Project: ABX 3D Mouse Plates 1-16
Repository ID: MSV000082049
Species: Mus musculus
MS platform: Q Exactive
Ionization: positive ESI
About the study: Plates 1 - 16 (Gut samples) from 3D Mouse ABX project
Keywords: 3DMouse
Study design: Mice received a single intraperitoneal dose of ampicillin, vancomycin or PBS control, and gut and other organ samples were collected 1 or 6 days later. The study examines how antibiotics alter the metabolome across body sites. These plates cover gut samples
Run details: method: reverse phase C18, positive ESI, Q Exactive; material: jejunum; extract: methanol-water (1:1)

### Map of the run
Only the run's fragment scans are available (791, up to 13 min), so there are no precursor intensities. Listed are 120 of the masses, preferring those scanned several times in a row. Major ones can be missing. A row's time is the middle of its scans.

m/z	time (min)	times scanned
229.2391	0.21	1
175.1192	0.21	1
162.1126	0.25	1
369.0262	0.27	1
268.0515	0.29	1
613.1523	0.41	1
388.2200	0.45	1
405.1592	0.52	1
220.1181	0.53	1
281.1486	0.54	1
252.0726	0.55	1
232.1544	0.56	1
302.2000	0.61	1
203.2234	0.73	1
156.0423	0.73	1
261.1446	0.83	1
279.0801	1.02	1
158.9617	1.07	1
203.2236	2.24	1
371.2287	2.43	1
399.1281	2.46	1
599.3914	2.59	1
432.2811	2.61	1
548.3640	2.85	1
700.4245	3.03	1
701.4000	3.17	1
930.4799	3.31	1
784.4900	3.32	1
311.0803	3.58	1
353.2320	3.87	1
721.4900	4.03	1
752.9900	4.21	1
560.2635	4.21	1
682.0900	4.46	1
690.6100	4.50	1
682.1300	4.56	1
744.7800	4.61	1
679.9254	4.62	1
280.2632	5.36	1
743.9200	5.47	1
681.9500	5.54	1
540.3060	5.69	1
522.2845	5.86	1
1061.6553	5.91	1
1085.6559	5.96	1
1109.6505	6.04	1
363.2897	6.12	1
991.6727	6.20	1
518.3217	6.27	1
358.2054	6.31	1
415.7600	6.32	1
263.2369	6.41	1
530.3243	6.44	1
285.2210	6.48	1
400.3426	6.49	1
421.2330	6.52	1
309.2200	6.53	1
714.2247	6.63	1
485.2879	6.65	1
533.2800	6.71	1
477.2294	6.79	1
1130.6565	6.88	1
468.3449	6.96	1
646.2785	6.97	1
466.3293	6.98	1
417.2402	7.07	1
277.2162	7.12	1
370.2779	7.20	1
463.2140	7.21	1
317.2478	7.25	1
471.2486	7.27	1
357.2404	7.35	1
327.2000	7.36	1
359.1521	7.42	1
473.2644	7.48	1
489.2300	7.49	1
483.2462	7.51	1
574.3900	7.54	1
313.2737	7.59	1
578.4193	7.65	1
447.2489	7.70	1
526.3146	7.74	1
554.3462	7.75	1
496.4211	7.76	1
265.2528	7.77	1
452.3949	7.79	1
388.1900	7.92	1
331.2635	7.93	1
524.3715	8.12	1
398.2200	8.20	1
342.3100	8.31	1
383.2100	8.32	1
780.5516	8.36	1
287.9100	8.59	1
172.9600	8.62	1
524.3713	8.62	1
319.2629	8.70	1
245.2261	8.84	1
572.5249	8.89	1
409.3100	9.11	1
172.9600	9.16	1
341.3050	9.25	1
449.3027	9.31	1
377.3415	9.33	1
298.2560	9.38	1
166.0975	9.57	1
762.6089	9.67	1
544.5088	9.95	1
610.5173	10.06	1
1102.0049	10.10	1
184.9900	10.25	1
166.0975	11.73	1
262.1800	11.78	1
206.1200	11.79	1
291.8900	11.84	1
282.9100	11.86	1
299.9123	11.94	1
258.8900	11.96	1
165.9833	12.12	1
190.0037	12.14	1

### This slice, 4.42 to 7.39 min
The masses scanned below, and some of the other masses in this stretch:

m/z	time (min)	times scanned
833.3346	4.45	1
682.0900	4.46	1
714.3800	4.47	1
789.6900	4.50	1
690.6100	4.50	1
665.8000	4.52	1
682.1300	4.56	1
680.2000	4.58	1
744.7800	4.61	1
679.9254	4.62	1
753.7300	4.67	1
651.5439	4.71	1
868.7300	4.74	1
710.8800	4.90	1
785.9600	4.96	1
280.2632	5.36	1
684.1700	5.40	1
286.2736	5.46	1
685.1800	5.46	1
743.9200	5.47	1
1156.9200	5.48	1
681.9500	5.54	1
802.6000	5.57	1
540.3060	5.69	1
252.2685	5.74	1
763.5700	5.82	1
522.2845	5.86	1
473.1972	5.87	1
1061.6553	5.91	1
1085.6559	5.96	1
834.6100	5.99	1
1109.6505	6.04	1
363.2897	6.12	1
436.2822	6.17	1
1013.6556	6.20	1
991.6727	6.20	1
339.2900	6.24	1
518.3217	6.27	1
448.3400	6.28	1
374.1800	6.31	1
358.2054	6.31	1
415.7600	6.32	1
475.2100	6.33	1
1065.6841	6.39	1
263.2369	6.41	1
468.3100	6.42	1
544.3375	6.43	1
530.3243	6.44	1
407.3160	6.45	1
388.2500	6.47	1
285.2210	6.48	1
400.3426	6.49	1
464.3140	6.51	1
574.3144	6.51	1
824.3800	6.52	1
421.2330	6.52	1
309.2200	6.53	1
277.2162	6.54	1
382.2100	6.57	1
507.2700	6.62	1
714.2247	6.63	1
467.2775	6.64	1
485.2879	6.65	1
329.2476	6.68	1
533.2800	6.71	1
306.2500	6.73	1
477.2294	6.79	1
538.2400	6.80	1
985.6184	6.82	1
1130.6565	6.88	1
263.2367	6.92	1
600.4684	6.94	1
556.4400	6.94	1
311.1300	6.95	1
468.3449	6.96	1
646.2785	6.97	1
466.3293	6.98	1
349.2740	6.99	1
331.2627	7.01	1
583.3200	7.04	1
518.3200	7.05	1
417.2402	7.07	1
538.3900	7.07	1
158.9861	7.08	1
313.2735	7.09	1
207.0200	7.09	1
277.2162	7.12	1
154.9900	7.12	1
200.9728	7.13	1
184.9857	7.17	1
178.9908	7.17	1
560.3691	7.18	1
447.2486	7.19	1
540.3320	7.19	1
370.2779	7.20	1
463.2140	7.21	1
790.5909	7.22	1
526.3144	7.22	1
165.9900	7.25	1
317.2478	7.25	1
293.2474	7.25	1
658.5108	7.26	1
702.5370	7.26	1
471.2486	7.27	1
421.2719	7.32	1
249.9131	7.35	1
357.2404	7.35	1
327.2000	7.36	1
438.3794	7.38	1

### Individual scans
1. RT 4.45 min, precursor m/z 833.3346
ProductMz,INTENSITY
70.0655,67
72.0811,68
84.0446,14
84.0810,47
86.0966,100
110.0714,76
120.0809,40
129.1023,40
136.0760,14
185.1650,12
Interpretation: Low-mass fragments fit 136.0760 C8H10NO+, 129.1023 C6H13N2O+, 120.0809 C8H10N+, 110.0714 C5H8N3+, 86.0966 C5H12N+, 84.0810 C5H10N+, 84.0446 C4H6NO+, 72.0811 C4H10N+, 70.0655 C4H8N+. Possible markers: 120.0809 (phenylalanine immonium), 110.0714 (histidine immonium), 86.0966 (leucine or isoleucine immonium).

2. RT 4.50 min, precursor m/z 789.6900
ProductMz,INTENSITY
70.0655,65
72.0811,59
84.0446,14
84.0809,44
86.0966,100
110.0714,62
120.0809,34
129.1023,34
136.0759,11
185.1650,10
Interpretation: Low-mass fragments fit 136.0759 C8H10NO+, 129.1023 C6H13N2O+, 120.0809 C8H10N+, 110.0714 C5H8N3+, 86.0966 C5H12N+, 84.0809 C5H10N+, 84.0446 C4H6NO+, 72.0811 C4H10N+, 70.0655 C4H8N+. Possible markers: 120.0809 (phenylalanine immonium), 110.0714 (histidine immonium), 86.0966 (leucine or isoleucine immonium).

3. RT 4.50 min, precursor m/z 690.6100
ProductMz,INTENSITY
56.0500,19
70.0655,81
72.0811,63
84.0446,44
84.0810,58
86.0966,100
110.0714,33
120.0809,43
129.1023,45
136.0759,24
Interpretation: Low-mass fragments fit 136.0759 C8H10NO+, 129.1023 C6H13N2O+, 120.0809 C8H10N+, 110.0714 C5H8N3+, 86.0966 C5H12N+, 84.0810 C5H10N+, 84.0446 C4H6NO+, 72.0811 C4H10N+, 70.0655 C4H8N+, 56.0500 C3H6N+. Possible markers: 136.0759 (tyrosine immonium), 120.0809 (phenylalanine immonium), 110.0714 (histidine immonium).

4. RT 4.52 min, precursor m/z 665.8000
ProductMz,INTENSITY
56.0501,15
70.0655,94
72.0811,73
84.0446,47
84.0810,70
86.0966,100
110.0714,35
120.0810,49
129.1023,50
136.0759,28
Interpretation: Low-mass fragments fit 136.0759 C8H10NO+, 129.1023 C6H13N2O+, 120.0810 C8H10N+, 110.0714 C5H8N3+, 86.0966 C5H12N+, 84.0810 C5H10N+, 84.0446 C4H6NO+, 72.0811 C4H10N+, 70.0655 C4H8N+, 56.0501 C3H6N+. Possible markers: 136.0759 (tyrosine immonium), 120.0810 (phenylalanine immonium), 110.0714 (histidine immonium).

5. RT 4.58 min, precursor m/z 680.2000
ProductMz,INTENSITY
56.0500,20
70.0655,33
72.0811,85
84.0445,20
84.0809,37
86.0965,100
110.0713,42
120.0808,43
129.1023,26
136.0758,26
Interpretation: Low-mass fragments fit 136.0758 C8H10NO+, 129.1023 C6H13N2O+, 120.0808 C8H10N+, 110.0713 C5H8N3+, 86.0965 C5H12N+, 84.0809 C5H10N+, 84.0445 C4H6NO+, 72.0811 C4H10N+, 70.0655 C4H8N+, 56.0500 C3H6N+. Possible markers: 136.0758 (tyrosine immonium), 120.0808 (phenylalanine immonium), 110.0713 (histidine immonium).

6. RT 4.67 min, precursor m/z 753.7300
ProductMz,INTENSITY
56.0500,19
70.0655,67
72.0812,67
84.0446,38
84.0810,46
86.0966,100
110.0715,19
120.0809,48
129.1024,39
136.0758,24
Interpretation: Low-mass fragments fit 136.0758 C8H10NO+, 129.1024 C6H13N2O+, 120.0809 C8H10N+, 110.0715 C5H8N3+, 86.0966 C5H12N+, 84.0810 C5H10N+, 84.0446 C4H6NO+, 72.0812 C4H10N+, 70.0655 C4H8N+, 56.0500 C3H6N+. Possible markers: 136.0758 (tyrosine immonium), 120.0809 (phenylalanine immonium), 110.0715 (histidine immonium).

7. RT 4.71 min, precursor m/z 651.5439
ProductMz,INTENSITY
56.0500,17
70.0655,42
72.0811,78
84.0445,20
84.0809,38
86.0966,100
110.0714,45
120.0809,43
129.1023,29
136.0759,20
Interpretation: Low-mass fragments fit 136.0759 C8H10NO+, 129.1023 C6H13N2O+, 120.0809 C8H10N+, 110.0714 C5H8N3+, 86.0966 C5H12N+, 84.0809 C5H10N+, 84.0445 C4H6NO+, 72.0811 C4H10N+, 70.0655 C4H8N+, 56.0500 C3H6N+. Possible markers: 136.0759 (tyrosine immonium), 120.0809 (phenylalanine immonium), 110.0714 (histidine immonium).

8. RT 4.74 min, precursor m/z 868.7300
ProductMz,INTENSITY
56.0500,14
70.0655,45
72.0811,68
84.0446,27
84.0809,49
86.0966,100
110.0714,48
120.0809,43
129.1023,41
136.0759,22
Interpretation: Low-mass fragments fit 136.0759 C8H10NO+, 129.1023 C6H13N2O+, 120.0809 C8H10N+, 110.0714 C5H8N3+, 86.0966 C5H12N+, 84.0809 C5H10N+, 84.0446 C4H6NO+, 72.0811 C4H10N+, 70.0655 C4H8N+, 56.0500 C3H6N+. Possible markers: 136.0759 (tyrosine immonium), 120.0809 (phenylalanine immonium), 110.0714 (histidine immonium).

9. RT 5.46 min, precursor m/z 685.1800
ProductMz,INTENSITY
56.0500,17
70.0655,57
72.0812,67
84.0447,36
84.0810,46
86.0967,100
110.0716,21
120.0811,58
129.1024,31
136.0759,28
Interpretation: Low-mass fragments fit 136.0759 C8H10NO+, 129.1024 C6H13N2O+, 120.0811 C8H10N+, 86.0967 C5H12N+, 84.0810 C5H10N+, 84.0447 C4H6NO+, 72.0812 C4H10N+, 70.0655 C4H8N+, 56.0500 C3H6N+. Possible markers: 136.0759 (tyrosine immonium), 120.0811 (phenylalanine immonium), 86.0967 (leucine or isoleucine immonium).

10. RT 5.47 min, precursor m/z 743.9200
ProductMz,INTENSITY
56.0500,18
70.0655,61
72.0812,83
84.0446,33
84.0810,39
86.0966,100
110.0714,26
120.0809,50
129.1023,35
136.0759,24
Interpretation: Low-mass fragments fit 136.0759 C8H10NO+, 129.1023 C6H13N2O+, 120.0809 C8H10N+, 110.0714 C5H8N3+, 86.0966 C5H12N+, 84.0810 C5H10N+, 84.0446 C4H6NO+, 72.0812 C4H10N+, 70.0655 C4H8N+, 56.0500 C3H6N+. Possible markers: 136.0759 (tyrosine immonium), 120.0809 (phenylalanine immonium), 110.0714 (histidine immonium).

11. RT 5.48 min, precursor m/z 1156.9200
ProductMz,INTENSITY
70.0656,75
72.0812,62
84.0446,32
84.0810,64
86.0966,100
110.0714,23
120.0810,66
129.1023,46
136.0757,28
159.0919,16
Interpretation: Low-mass fragments fit 159.0919 C10H11N2+, 136.0757 C8H10NO+, 129.1023 C6H13N2O+, 120.0810 C8H10N+, 110.0714 C5H8N3+, 86.0966 C5H12N+, 84.0810 C5H10N+, 84.0446 C4H6NO+, 72.0812 C4H10N+, 70.0656 C4H8N+. Possible markers: 159.0919 (tryptophan immonium), 136.0757 (tyrosine immonium), 120.0810 (phenylalanine immonium).

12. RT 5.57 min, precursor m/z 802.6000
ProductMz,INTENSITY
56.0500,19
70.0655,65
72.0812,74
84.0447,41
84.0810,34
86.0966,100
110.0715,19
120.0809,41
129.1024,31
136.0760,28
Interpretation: Low-mass fragments fit 136.0760 C8H10NO+, 129.1024 C6H13N2O+, 120.0809 C8H10N+, 110.0715 C5H8N3+, 86.0966 C5H12N+, 84.0810 C5H10N+, 84.0447 C4H6NO+, 72.0812 C4H10N+, 70.0655 C4H8N+, 56.0500 C3H6N+. Possible markers: 136.0760 (tyrosine immonium), 120.0809 (phenylalanine immonium), 110.0715 (histidine immonium).

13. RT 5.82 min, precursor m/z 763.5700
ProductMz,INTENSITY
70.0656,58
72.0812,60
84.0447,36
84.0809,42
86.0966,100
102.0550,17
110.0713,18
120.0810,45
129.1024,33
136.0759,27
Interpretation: Low-mass fragments fit 136.0759 C8H10NO+, 129.1024 C6H13N2O+, 120.0810 C8H10N+, 110.0713 C5H8N3+, 102.0550 C4H8NO2+, 86.0966 C5H12N+, 84.0809 C5H10N+, 84.0447 C4H6NO+, 72.0812 C4H10N+, 70.0656 C4H8N+. Possible markers: 136.0759 (tyrosine immonium), 120.0810 (phenylalanine immonium), 110.0713 (histidine immonium).

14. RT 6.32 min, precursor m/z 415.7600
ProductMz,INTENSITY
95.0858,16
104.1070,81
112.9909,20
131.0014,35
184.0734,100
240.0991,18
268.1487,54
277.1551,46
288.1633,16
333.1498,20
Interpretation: Low-mass fragments fit 104.1070 C5H14NO+, 95.0858 C7H11+. Possible markers: 104.1070 (choline).

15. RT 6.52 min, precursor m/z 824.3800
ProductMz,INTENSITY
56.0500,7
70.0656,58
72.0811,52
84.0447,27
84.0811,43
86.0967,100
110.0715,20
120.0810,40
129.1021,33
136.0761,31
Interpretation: Low-mass fragments fit 136.0761 C8H10NO+, 120.0810 C8H10N+, 110.0715 C5H8N3+, 86.0967 C5H12N+, 84.0811 C5H10N+, 84.0447 C4H6NO+, 72.0811 C4H10N+, 70.0656 C4H8N+, 56.0500 C3H6N+. Possible markers: 136.0761 (tyrosine immonium), 120.0810 (phenylalanine immonium), 110.0715 (histidine immonium).

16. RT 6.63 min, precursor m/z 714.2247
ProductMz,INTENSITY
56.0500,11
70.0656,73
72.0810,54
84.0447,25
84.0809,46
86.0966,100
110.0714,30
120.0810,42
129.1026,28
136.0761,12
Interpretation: Low-mass fragments fit 136.0761 C8H10NO+, 129.1026 C6H13N2O+, 120.0810 C8H10N+, 110.0714 C5H8N3+, 86.0966 C5H12N+, 84.0809 C5H10N+, 84.0447 C4H6NO+, 72.0810 C4H10N+, 70.0656 C4H8N+, 56.0500 C3H6N+. Possible markers: 120.0810 (phenylalanine immonium), 110.0714 (histidine immonium), 86.0966 (leucine or isoleucine immonium).

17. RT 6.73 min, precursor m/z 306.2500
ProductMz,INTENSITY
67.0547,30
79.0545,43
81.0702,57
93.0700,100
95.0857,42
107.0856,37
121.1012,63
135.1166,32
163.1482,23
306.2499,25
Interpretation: Low-mass fragments fit 95.0857 C7H11+, 93.0700 C7H9+, 81.0702 C6H9+, 79.0545 C6H7+, 67.0547 C5H7+.

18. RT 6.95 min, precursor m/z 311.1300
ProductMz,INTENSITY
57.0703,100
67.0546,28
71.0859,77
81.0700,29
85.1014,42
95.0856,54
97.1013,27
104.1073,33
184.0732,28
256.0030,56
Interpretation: Low-mass fragments fit 104.1073 C5H14NO+, 97.1013 C7H13+, 95.0856 C7H11+, 85.1014 C6H13+, 81.0700 C6H9+, 71.0859 C5H11+, 67.0546 C5H7+, 57.0703 C4H9+. Possible markers: 104.1073 (choline).

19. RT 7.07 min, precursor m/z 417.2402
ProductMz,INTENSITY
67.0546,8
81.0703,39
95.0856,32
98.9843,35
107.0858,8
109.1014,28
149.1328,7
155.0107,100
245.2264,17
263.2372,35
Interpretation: Best ion formula, uncertain: C21H38O6P+.
Assigned peaks:
- 67.0546 C5H7+
- 81.0703 C6H9+
- 95.0856 C7H11+
- 98.9843 H4O4P+
- 107.0858 C8H11+
- 109.1014 C8H13+
- 149.1328 C11H17+
- 155.0107 C3H8O5P+
- 245.2264 C18H29+
- 263.2372 C18H31O+
Structure candidates for C21H37O6P [M+H]+, most likely first:
- CPA(18:2(9Z,12Z)/0:0), CCCCCC=CCC=CCCCCCCCC(=O)OCC1COP(=O)(O)O1 0.43
- something else 0.57

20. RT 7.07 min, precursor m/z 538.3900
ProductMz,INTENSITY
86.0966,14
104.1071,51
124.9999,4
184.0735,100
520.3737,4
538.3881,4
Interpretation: Tentatively the lipid LPC 19:0 (C27H56NO7P, [M+H]+).
Assigned peaks:
- 86.0966 C5H12N+
- 104.1071 C5H14NO+
- 124.9999 C2H6O4P+
- 184.0735 C5H15NO4P+
- 538.3881 C27H57NO7P+ (precursor)

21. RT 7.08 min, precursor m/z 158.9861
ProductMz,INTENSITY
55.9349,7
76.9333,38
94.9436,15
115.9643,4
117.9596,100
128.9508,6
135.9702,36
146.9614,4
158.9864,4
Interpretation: Likely inorganic or metal-containing ion.

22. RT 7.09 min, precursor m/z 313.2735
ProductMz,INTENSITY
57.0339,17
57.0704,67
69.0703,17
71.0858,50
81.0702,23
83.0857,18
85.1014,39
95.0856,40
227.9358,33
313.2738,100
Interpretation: Probably MG 16:0, C19H38O4, as [M+H-H2O]+.
Assigned peaks:
- 57.0339 C3H5O+
- 57.0704 C4H9+
- 69.0703 C5H9+
- 71.0858 C5H11+
- 81.0702 C6H9+
- 83.0857 C6H11+
- 85.1014 C6H13+
- 95.0856 C7H11+
- 313.2738 C19H37O3+ (precursor)

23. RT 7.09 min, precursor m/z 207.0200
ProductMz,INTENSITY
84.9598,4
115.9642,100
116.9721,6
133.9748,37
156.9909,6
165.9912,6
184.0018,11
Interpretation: Likely inorganic or metal-containing ion. A better scan would help confirm this.

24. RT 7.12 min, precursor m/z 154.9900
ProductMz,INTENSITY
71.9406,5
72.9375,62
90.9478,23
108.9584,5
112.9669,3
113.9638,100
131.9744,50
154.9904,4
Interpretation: Likely inorganic or metal-containing ion.

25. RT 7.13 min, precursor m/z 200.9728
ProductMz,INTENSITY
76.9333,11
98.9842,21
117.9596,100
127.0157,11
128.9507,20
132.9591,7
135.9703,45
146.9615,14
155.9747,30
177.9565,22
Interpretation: Likely inorganic or metal-containing ion.

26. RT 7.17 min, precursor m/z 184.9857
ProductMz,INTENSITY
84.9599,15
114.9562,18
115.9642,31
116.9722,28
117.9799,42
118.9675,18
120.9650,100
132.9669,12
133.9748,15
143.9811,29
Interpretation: Likely inorganic or metal-containing ion.

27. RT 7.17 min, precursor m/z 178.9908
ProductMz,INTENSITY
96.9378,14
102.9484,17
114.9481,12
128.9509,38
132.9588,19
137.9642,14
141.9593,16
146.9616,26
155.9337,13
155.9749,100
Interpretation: Likely inorganic or metal-containing ion.

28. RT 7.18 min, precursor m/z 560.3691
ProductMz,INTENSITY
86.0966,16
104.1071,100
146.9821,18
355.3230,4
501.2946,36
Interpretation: Tentatively the lipid LPC 19:0 (C27H56NO7P, [M+Na]+).
Assigned peaks:
- 86.0966 C5H12N+
- 104.1071 C5H14NO+
- 146.9821 C2H5NaO4P+
- 501.2946 C24H47NaO7P+ (C3H9N lost)

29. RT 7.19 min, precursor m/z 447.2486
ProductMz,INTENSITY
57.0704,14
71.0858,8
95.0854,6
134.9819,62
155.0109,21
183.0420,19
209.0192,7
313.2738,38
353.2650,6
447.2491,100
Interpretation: [M+Na]+ of C20H41O7P; a weak lead is CCCCCCCCCCCCCCCC(=O)OCC(O)COP(=O)(O)OC or something close to it. Likely class: Glycerophospholipids.
Assigned peaks:
- 57.0704 C4H9+
- 71.0858 C5H11+
- 95.0854 C7H11+
- 134.9819 CH5NaO4P+
- 209.0192 C4H11NaO6P+
- 313.2738 C19H37O3+
- 447.2491 C20H41NaO7P+ (precursor)

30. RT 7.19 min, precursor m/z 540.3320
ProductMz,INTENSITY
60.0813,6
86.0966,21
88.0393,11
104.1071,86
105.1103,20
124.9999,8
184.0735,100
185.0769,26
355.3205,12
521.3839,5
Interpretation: C25H51NO9P+; most likely C25H50NO9P as [M+H]+. No structure assigned. Likely class: Glycerophospholipids.
Assigned peaks:
- 60.0813 C3H10N+
- 86.0966 C5H12N+
- 88.0393 C3H6NO2+
- 104.1071 C5H14NO+
- 124.9999 C2H6O4P+
- 184.0735 C5H15NO4P+
- 355.3205 C22H43O3+

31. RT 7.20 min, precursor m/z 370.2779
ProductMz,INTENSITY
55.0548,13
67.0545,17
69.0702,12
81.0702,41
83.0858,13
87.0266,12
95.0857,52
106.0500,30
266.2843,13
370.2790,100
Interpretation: Low-mass fragments fit 106.0500 C3H8NO3+, 95.0857 C7H11+, 83.0858 C6H11+, 81.0702 C6H9+, 69.0702 C5H9+, 67.0545 C5H7+, 55.0548 C4H7+.

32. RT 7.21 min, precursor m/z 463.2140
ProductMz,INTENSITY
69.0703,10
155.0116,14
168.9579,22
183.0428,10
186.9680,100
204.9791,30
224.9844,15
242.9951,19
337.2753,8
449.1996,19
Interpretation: Low-mass fragments fit 69.0703 C5H9+.

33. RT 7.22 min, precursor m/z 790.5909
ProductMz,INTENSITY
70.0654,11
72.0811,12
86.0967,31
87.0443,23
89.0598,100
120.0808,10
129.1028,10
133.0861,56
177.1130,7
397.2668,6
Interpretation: Best ion formula, uncertain: C39H84NO14+.
Assigned peaks:
- 87.0443 C4H7O2+
- 89.0598 C4H9O2+
- 133.0861 C6H13O3+
- 177.1130 C8H17O4+

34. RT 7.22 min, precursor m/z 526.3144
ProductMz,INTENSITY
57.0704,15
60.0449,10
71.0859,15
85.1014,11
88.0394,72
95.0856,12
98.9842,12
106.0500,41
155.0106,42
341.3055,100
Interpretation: Tentatively the lipid LPS 18:0 (C24H48NO9P, [M+H]+).
Assigned peaks:
- 57.0704 C4H9+
- 60.0449 C2H6NO+
- 71.0859 C5H11+
- 85.1014 C6H13+
- 88.0394 C3H6NO2+
- 95.0856 C7H11+
- 98.9842 H4O4P+
- 106.0500 C3H8NO3+
- 155.0106 C3H8O5P+
- 341.3055 C21H41O3+

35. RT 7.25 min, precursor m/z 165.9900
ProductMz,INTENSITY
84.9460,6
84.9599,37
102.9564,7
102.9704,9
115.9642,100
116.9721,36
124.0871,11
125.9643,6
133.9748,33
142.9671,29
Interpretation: Likely inorganic or metal-containing ion.

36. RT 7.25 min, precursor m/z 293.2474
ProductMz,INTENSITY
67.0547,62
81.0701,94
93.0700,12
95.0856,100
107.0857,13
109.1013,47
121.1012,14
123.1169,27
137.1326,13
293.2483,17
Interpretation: Tentatively the lipid FA 18:3 methyl ester (C19H32O2, [M+H]+).
Assigned peaks:
- 67.0547 C5H7+
- 81.0701 C6H9+
- 93.0700 C7H9+
- 95.0856 C7H11+
- 107.0857 C8H11+
- 109.1013 C8H13+
- 121.1012 C9H13+
- 123.1169 C9H15+
- 137.1326 C10H17+
- 293.2483 C19H33O2+ (precursor)

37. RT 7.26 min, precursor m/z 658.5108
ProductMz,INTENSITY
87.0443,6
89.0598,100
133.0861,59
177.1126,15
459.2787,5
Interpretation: C33H72NO11+; most likely C33H68O11 as [M+NH4]+. No structure assigned. Likely class: Organooxygen compounds.
Assigned peaks:
- 87.0443 C4H7O2+
- 89.0598 C4H9O2+
- 133.0861 C6H13O3+
- 177.1126 C8H17O4+
- 459.2787 C20H43O11+
Structure candidates for C33H68O11 [M+NH4]+, most likely first:
- C13-Alcohol-10-ethoxylate, CCCCCCCCCCCCCOCCOCCOCCOCCOCCOCCOCCOCCOCCOCCO 0.23
- CCCCCCCCCCCC(C)OCCOCCOCCOCCOCCOCCOCCOCCOCCOCCO 0.20
- CC(C)CCCCCCCCCCOCCOCCOCCOCCOCCOCCOCCOCCOCCOCCO 0.05
- something else 0.52

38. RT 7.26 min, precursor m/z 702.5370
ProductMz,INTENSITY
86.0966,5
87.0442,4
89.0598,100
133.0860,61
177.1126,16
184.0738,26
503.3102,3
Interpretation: C35H76NO12+; most likely C35H72O12 as [M+NH4]+. No structure assigned. Likely class: Organooxygen compounds.
Assigned peaks:
- 89.0598 C4H9O2+
- 133.0860 C6H13O3+
- 177.1126 C8H17O4+
Structure candidates for C35H72O12 [M+NH4]+, most likely first:
- CCCCCCCCCCCCCOCCOCCOCCOCCOCCOCCOCCOCCOCCOCCOCCO 0.46
- CC(C)CCCCCCCCCCOCCOCCOCCOCCOCCOCCOCCOCCOCCOCCOCCO 0.04
- something else 0.50

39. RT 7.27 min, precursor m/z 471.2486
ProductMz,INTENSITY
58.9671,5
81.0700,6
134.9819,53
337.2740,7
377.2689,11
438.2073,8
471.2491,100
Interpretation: [M+Na]+ of C22H41O7P; a weak lead is CCCCCC=CCC=CCCCCCCCC(=O)OCC(O)COP(=O)(O)OC or something close to it. Likely class: Glycerophospholipids.
Assigned peaks:
- 81.0700 C6H9+
- 134.9819 CH5NaO4P+
- 337.2740 C21H37O3+
- 471.2491 C22H41NaO7P+ (precursor)

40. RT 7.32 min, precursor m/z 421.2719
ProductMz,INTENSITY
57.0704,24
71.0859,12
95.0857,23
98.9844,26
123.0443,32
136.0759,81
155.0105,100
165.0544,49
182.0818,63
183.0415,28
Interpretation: Best ion formula, uncertain: C21H42O6P+. May be an in-source fragment.
Assigned peaks:
- 57.0704 C4H9+
- 71.0859 C5H11+
- 95.0857 C7H11+
- 98.9844 H4O4P+
- 123.0443 C7H7O2+
- 155.0105 C3H8O5P+
- 165.0544 C9H9O3+
- 183.0415 C5H12O5P+

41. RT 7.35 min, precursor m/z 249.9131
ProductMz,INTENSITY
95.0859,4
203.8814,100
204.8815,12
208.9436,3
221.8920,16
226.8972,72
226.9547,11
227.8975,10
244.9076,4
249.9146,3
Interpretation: Likely inorganic or metal-containing ion.

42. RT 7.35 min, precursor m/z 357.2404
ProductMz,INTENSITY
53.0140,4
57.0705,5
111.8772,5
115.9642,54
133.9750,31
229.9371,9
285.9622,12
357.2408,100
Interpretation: Best ion formula, uncertain: C21H34NaO3+. This ion alone may not settle the call.

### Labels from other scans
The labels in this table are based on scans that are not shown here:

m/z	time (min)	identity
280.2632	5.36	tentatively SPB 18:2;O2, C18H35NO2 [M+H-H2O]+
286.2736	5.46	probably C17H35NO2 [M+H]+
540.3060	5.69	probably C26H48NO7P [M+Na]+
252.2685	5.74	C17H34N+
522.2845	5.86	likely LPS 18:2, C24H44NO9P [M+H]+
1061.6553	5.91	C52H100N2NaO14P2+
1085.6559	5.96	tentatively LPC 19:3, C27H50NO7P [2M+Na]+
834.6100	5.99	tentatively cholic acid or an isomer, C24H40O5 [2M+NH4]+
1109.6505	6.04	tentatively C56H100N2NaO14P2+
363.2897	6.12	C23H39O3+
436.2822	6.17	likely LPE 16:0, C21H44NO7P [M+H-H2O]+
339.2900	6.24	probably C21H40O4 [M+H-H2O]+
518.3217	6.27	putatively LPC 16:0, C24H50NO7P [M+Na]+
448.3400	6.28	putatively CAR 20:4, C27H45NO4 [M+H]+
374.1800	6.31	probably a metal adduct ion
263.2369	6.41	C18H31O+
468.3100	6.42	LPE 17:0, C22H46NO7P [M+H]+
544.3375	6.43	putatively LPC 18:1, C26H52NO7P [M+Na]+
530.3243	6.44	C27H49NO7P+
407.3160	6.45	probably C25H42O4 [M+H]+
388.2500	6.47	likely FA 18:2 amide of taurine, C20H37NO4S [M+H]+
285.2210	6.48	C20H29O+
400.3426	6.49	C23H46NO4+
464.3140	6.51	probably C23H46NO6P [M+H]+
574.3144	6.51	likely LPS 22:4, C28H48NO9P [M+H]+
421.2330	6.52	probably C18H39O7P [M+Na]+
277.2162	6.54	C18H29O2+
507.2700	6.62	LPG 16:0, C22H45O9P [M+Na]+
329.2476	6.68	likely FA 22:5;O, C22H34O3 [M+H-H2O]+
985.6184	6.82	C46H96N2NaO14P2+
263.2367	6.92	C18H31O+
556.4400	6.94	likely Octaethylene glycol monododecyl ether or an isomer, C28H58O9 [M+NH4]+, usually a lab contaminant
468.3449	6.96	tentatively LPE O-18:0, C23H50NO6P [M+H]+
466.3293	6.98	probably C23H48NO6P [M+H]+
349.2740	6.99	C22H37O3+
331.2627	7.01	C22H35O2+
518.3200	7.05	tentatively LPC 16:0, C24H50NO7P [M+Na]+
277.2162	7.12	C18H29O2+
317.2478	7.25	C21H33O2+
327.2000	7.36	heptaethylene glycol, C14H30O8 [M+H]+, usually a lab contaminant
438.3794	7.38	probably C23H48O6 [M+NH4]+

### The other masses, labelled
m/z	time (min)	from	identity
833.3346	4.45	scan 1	unknown
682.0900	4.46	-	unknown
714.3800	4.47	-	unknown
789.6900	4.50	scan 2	unknown
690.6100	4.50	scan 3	unknown
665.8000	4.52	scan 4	unknown
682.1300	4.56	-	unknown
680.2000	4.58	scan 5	unknown
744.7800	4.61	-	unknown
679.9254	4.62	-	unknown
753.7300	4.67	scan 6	unknown
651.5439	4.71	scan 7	unknown
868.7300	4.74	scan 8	unknown
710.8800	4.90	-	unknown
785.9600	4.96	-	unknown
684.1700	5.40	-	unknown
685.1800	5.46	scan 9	unknown
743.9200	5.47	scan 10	unknown
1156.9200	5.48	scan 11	unknown
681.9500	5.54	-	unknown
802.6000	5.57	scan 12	unknown
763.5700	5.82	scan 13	unknown
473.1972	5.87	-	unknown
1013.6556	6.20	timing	probably [2M+Na]+ of the molecule that gives 518.3217 (putatively LPC 16:0)
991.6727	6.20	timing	probably [2M+H]+ of the molecule that gives 518.3217 (putatively LPC 16:0)
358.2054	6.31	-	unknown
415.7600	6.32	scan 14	unknown
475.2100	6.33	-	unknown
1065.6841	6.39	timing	probably [2M+Na]+ of the molecule that gives 544.3375 (putatively LPC 18:1)
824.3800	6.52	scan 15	unknown
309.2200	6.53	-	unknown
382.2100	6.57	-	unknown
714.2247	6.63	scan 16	unknown
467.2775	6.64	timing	probably [M+H-H2O]+ of the molecule that gives 507.2700 (LPG 16:0)
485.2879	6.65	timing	probably [M+H]+ of the molecule that gives 507.2700 (LPG 16:0)
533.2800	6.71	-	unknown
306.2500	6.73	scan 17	unknown
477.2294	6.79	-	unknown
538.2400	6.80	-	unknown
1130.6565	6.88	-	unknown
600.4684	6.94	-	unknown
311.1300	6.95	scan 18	unknown
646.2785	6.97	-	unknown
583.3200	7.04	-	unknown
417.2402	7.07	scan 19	tentatively C21H38O6P+
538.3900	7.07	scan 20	tentatively LPC 19:0, C27H56NO7P [M+H]+
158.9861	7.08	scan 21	probably an inorganic or metal-containing ion
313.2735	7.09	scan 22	likely MG 16:0, C19H38O4 [M+H-H2O]+
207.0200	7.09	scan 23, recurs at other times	probably an inorganic or metal-containing ion (perhaps background, or a peak's tail)
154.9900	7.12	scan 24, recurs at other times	probably an inorganic or metal-containing ion (perhaps background, or a peak's tail)
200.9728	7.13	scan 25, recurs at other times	probably an inorganic or metal-containing ion (perhaps background, or a peak's tail)
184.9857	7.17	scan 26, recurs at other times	probably an inorganic or metal-containing ion (perhaps background, or a peak's tail)
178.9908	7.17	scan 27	probably an inorganic or metal-containing ion
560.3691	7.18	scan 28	tentatively LPC 19:0, C27H56NO7P [M+Na]+
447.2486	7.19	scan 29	tentatively CCCCCCCCCCCCCCCC(=O)OCC(O)COP(=O)(O)OC or an isomer, C20H41O7P [M+Na]+
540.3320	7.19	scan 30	probably C25H50NO9P [M+H]+
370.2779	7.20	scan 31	unknown
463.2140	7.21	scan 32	unknown
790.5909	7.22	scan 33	tentatively C39H84NO14+
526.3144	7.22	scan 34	tentatively LPS 18:0, C24H48NO9P [M+H]+
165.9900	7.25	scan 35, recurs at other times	probably an inorganic or metal-containing ion (perhaps background, or a peak's tail)
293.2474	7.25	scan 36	tentatively FA 18:3 methyl ester, C19H32O2 [M+H]+
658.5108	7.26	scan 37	probably C33H68O11 [M+NH4]+
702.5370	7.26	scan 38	probably C35H72O12 [M+NH4]+
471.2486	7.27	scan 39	tentatively CCCCCC=CCC=CCCCCCCCC(=O)OCC(O)COP(=O)(O)OC or an isomer, C22H41O7P [M+Na]+
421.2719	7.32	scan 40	tentatively C21H42O6P+
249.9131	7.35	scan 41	probably an inorganic or metal-containing ion
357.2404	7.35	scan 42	tentatively C21H34NaO3+

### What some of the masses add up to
- At 6.27 min, 3 masses probably come from one molecule, putatively LPC 16:0 (C24H50NO7P): 518.3217 [M+Na]+, 991.6727 [2M+H]+ and 1013.6556 [2M+Na]+.
- At 6.43 min, 2 masses probably come from one molecule, putatively LPC 18:1 (C26H52NO7P): 544.3375 [M+Na]+ and 1065.6841 [2M+Na]+.
- At 6.62 min, 3 masses probably come from one molecule, LPG 16:0 (C22H45O9P): 507.2700 [M+Na]+, 485.2879 [M+H]+ and 467.2775 [M+H-H2O]+.